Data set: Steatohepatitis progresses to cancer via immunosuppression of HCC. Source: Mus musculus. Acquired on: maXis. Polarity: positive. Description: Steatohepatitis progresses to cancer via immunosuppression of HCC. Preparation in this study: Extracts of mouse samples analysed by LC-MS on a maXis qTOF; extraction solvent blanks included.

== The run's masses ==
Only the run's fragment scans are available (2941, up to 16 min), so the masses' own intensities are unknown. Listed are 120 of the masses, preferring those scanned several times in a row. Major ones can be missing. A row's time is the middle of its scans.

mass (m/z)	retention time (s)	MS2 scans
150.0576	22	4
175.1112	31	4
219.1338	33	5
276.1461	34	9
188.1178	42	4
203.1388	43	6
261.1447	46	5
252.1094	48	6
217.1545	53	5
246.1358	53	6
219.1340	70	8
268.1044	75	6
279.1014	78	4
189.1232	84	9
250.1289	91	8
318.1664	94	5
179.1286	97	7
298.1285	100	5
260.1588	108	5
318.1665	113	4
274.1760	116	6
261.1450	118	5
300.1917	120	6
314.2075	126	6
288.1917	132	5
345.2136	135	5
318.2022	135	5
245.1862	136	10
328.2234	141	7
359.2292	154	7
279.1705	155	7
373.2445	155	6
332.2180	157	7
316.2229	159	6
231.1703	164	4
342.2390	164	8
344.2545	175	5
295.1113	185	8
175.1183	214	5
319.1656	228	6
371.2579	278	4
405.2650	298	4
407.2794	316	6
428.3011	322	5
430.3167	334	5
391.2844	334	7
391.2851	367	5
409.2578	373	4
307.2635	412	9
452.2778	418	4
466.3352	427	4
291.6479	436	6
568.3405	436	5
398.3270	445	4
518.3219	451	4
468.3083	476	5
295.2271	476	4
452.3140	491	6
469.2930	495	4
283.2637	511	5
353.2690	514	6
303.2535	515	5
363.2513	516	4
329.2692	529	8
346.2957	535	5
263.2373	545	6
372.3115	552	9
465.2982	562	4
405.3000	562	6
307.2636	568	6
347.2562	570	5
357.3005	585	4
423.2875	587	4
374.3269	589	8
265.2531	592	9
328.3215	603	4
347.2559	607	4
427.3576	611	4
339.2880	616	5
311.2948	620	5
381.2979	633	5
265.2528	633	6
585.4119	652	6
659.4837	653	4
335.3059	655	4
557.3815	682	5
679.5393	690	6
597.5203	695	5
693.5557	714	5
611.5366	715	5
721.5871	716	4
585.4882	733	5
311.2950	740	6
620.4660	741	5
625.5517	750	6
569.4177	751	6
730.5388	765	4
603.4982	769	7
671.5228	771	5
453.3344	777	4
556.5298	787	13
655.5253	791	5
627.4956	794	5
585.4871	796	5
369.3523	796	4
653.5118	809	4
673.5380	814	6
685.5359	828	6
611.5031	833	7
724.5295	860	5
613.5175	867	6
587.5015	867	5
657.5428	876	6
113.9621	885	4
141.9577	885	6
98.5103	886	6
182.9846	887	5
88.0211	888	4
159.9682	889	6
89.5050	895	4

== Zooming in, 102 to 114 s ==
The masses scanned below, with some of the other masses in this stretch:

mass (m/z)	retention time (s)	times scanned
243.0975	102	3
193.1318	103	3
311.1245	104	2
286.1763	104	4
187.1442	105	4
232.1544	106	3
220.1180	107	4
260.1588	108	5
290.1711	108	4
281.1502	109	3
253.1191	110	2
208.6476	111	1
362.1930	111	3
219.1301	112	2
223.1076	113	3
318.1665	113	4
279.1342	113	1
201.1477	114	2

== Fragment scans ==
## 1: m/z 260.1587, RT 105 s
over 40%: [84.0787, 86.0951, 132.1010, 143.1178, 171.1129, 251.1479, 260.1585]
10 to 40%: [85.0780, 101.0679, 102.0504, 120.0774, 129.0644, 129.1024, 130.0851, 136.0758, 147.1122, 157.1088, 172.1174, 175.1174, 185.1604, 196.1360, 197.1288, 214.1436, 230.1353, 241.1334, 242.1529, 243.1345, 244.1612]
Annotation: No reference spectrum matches. No confident formula. By mass alone: 147.1122 C6H15N2O2+, 143.1178 C7H15N2O+, 129.1024 C6H13N2O+.

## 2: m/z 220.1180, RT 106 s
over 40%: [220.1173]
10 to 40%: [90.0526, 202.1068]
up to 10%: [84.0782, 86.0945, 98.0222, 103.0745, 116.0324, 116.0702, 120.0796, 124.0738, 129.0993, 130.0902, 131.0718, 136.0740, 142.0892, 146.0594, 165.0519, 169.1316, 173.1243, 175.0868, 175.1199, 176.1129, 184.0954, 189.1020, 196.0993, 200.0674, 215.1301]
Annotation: Composition C9H18NO5+; not identified further.

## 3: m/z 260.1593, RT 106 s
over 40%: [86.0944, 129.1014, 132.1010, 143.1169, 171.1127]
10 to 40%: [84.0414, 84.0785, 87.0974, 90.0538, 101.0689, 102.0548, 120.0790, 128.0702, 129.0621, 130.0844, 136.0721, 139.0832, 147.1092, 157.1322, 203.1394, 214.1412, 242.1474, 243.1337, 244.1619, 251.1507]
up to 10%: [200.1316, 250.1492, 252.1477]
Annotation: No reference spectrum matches. No confident formula. Mass differences fit H2O to 242.1474. By mass alone: 128.0702 C6H10NO2+, 102.0548 C4H8NO2+, 90.0538 C3H8NO2+.

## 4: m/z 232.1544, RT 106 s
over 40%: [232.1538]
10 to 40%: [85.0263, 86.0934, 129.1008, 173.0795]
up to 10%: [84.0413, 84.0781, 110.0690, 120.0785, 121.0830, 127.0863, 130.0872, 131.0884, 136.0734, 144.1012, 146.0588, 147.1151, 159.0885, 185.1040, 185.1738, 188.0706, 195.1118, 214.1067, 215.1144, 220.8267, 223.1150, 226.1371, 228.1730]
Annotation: Best ion formula, uncertain: C11H22NO4+.

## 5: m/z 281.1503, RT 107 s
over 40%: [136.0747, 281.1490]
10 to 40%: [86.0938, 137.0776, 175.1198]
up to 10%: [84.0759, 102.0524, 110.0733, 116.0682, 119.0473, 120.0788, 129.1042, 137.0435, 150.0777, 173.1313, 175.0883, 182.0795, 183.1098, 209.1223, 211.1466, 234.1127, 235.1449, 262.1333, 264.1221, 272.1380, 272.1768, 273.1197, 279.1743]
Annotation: [M+H]+ of C14H20N2O4; probably Tyrosyl-Valine, CC(C)C(NC(=O)C(N)Cc1ccc(O)cc1)C(=O)O or a near isomer. (p = 0.80). Class: Carboxylic acids and derivatives. A better scan would help confirm this.
Peaks: 281.1490 = C14H21N2O4+ precursor; 264.1221 = C14H18NO4+ (NH3 lost); 182.0795 = C9H12NO3+ (C5H9NO lost); 173.1313 = C13H17+; 136.0747 = C8H10NO+
Possible structures for C14H20N2O4 [M+H]+ (probability): Tyrosyl-Valine, CC(C)C(NC(=O)C(N)Cc1ccc(O)cc1)C(=O)O: 0.39; CCCC(NC(=O)C(N)Cc1ccc(O)cc1)C(=O)O (in silico): 0.04; something else: 0.57

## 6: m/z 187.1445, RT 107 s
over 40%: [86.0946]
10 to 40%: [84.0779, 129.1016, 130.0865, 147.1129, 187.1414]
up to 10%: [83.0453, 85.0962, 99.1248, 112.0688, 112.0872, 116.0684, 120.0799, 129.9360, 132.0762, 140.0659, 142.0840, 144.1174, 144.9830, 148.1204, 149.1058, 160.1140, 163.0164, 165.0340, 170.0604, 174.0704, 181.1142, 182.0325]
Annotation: Composition C9H19N2O2+; not identified further. A better scan would help confirm this. Some main peaks are unassigned, so the spectrum may be mixed.

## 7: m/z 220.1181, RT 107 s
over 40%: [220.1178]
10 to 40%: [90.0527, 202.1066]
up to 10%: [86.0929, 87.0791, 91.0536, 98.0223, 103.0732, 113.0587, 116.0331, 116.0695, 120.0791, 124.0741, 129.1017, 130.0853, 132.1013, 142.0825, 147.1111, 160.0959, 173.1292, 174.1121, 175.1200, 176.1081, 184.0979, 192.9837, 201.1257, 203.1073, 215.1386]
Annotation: Composition C9H18NO5+; not identified further. A better scan would help confirm this.

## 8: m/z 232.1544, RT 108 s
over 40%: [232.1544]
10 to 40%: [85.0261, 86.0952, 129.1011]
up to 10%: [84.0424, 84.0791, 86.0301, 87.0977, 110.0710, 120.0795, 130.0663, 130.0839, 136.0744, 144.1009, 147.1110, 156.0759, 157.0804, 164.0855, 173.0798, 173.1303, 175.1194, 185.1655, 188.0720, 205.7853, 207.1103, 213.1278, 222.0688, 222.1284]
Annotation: Composition C11H22NO4+; not identified further.

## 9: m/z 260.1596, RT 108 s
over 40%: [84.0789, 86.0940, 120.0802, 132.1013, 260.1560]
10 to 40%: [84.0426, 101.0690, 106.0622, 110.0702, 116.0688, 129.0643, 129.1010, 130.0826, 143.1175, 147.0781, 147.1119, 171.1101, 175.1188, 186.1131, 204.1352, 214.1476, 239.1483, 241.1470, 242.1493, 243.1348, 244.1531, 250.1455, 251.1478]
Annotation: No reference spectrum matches. No confident formula. By mass alone: 147.1119 C6H15N2O2+, 143.1175 C7H15N2O+, 132.1013 C6H14NO2+, 120.0802 C8H10N+, 110.0702 C5H8N3+. Commonly read as 120.0802 (phenylalanine immonium), though other structures fit.

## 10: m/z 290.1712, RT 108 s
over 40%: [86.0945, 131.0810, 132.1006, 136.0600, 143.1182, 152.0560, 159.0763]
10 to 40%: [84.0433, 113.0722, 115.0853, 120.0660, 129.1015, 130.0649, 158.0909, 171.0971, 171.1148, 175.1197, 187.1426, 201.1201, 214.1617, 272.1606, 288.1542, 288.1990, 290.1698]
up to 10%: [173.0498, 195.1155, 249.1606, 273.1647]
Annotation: Ion C12H24N3O5+, likely [M+H]+ of C12H23N3O5; structure open. (p = 0.77).
Peaks: 290.1698 = C12H24N3O5+ precursor; 187.1426 = C9H19N2O2+; 159.0763 = C6H11N2O3+; 158.0909 = C6H12N3O2+; 143.1182 = C7H15N2O+; 136.0600 = C4H10NO4+; 132.1006 = C6H14NO2+; 131.0810 = C5H11N2O2+; 130.0649 = C9H8N+; 129.1015 = C6H13N2O+; 115.0853 = C5H11N2O+; 84.0433 = C4H6NO+
Possible structures for C12H23N3O5 [M+H]+ (probability): Thr-Gly-Ile, CCC(C)C(NC(=O)CNC(=O)C(N)C(C)O)C(=O)O: 0.21; Leu-Gly-Thr, CC(C)CC(N)C(=O)NCC(=O)NC(C(=O)O)C(C)O: 0.08; Ala-Ser-Ile, CCC(C)C(NC(=O)C(CO)NC(=O)C(C)N)C(=O)O: 0.05; Ile-Gly-Thr, CCC(C)C(N)C(=O)NCC(=O)NC(C(=O)O)C(C)O: 0.05; something else: 0.61

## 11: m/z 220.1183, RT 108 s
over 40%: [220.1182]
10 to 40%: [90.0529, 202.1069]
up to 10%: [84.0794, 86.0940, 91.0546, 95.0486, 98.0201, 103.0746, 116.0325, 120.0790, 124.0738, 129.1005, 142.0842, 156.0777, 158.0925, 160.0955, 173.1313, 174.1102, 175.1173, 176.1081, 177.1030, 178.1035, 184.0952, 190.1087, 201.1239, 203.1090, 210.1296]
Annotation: Composition C9H18NO5+; not identified further. A better scan would help confirm this.

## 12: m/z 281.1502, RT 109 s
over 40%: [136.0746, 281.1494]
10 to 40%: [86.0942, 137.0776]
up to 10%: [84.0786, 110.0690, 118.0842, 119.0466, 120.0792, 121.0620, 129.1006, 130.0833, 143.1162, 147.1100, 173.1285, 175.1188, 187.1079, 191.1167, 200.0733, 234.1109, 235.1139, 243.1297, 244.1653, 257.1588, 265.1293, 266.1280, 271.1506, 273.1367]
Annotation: [M+H]+ of C14H20N2O4; a weak lead is Tyrosyl-Valine, CC(C)C(NC(=O)C(N)Cc1ccc(O)cc1)C(=O)O or something close to it. (p = 0.54). Class: Carboxylic acids and derivatives. A better scan would help confirm this.
Peaks: 281.1494 = C14H21N2O4+ precursor; 136.0746 = C8H10NO+
Possible structures for C14H20N2O4 [M+H]+ (probability): Tyrosyl-Valine, CC(C)C(NC(=O)C(N)Cc1ccc(O)cc1)C(=O)O: 0.37; something else: 0.63

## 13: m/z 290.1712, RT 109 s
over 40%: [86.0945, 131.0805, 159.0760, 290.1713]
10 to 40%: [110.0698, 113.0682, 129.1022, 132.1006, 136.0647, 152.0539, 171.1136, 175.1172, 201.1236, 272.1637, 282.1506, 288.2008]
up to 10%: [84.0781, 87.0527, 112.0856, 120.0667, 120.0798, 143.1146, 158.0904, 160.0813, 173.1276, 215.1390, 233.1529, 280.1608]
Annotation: Best ion formula, uncertain: C12H24N3O5+. (p = 0.61).
Peaks: 290.1713 = C12H24N3O5+ precursor; 215.1390 = C10H19N2O3+ (C2H5NO2 lost); 173.1276 = C8H17N2O2+; 159.0760 = C6H11N2O3+; 152.0539 = C4H10NO5+; 132.1006 = C6H14NO2+; 131.0805 = C5H11N2O2+; 129.1022 = C6H13N2O+; 120.0798 = C8H10N+; 112.0856 = C5H10N3+; 110.0698 = C5H8N3+

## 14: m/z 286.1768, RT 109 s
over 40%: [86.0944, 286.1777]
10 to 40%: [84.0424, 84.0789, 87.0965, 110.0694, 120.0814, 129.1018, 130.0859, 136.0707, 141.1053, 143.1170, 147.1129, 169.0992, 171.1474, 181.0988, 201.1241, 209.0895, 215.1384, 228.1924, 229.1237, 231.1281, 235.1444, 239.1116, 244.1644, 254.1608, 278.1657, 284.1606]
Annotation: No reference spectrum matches. No confident formula. Mass differences fit C2H2O to 244.1644. By mass alone: 143.1170 C7H15N2O+, 130.0859 C6H12NO2+, 129.1018 C6H13N2O+.

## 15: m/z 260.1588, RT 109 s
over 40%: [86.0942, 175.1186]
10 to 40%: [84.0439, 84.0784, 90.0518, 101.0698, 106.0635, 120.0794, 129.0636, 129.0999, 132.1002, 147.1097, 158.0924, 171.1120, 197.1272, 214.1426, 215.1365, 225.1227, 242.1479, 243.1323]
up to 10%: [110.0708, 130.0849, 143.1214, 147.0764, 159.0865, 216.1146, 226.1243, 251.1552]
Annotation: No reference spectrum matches. No confident formula. Mass differences fit NH3 to 243.1323, H2O to 242.1479, CH3NO to 215.1365. By mass alone: 171.1120 C8H15N2O2+, 110.0708 C5H8N3+, 101.0698 C4H9N2O+, 84.0439 C4H6NO+.

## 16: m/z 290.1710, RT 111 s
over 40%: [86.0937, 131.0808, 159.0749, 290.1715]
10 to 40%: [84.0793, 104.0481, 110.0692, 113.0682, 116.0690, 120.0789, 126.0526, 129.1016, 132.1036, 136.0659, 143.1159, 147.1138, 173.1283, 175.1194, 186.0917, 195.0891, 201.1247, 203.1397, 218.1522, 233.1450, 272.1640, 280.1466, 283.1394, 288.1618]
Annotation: Composition C12H24N3O5+; not identified further.

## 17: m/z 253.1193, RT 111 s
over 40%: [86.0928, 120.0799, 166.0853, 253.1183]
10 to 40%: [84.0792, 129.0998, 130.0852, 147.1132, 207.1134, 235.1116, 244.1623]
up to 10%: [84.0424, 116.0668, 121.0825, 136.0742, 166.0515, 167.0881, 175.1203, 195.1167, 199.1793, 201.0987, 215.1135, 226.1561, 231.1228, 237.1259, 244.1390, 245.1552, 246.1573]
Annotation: Best ion formula, uncertain: C12H17N2O4+. A better scan would help confirm this.

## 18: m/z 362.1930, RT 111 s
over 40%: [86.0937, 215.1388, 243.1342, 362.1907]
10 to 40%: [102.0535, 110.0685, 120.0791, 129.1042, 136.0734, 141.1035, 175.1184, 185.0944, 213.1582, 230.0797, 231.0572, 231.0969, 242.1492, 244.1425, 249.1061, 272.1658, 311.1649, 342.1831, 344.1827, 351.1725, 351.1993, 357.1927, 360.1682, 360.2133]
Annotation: Best ion formula, uncertain: C15H28N3O7+. A better scan would help confirm this.

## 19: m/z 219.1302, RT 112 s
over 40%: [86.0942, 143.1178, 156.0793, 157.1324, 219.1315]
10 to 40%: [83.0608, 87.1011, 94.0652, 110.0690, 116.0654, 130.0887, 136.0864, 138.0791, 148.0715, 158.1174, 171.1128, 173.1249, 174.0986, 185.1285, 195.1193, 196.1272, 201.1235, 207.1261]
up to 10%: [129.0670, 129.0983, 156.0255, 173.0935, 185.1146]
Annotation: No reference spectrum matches. No confident formula. Mass differences fit CH2O2 to 173.1249. By mass alone: 158.1174 C8H16NO2+.

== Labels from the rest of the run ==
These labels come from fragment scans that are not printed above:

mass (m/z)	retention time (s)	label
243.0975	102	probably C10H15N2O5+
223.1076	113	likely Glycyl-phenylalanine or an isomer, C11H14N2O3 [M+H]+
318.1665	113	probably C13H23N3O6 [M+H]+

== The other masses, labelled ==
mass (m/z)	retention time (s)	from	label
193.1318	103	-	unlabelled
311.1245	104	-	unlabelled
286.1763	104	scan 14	unlabelled
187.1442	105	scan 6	probably C9H19N2O2+ (the spectrum may be mixed)
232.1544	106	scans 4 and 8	tentatively C11H22NO4+
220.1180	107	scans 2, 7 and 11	probably C9H18NO5+
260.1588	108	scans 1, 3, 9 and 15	unlabelled
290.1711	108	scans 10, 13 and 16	probably C12H23N3O5 [M+H]+
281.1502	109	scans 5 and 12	likely Tyrosyl-Valine or an isomer, C14H20N2O4 [M+H]+
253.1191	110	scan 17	tentatively C12H17N2O4+
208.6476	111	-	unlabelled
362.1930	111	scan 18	tentatively C15H28N3O7+
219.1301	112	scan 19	unlabelled
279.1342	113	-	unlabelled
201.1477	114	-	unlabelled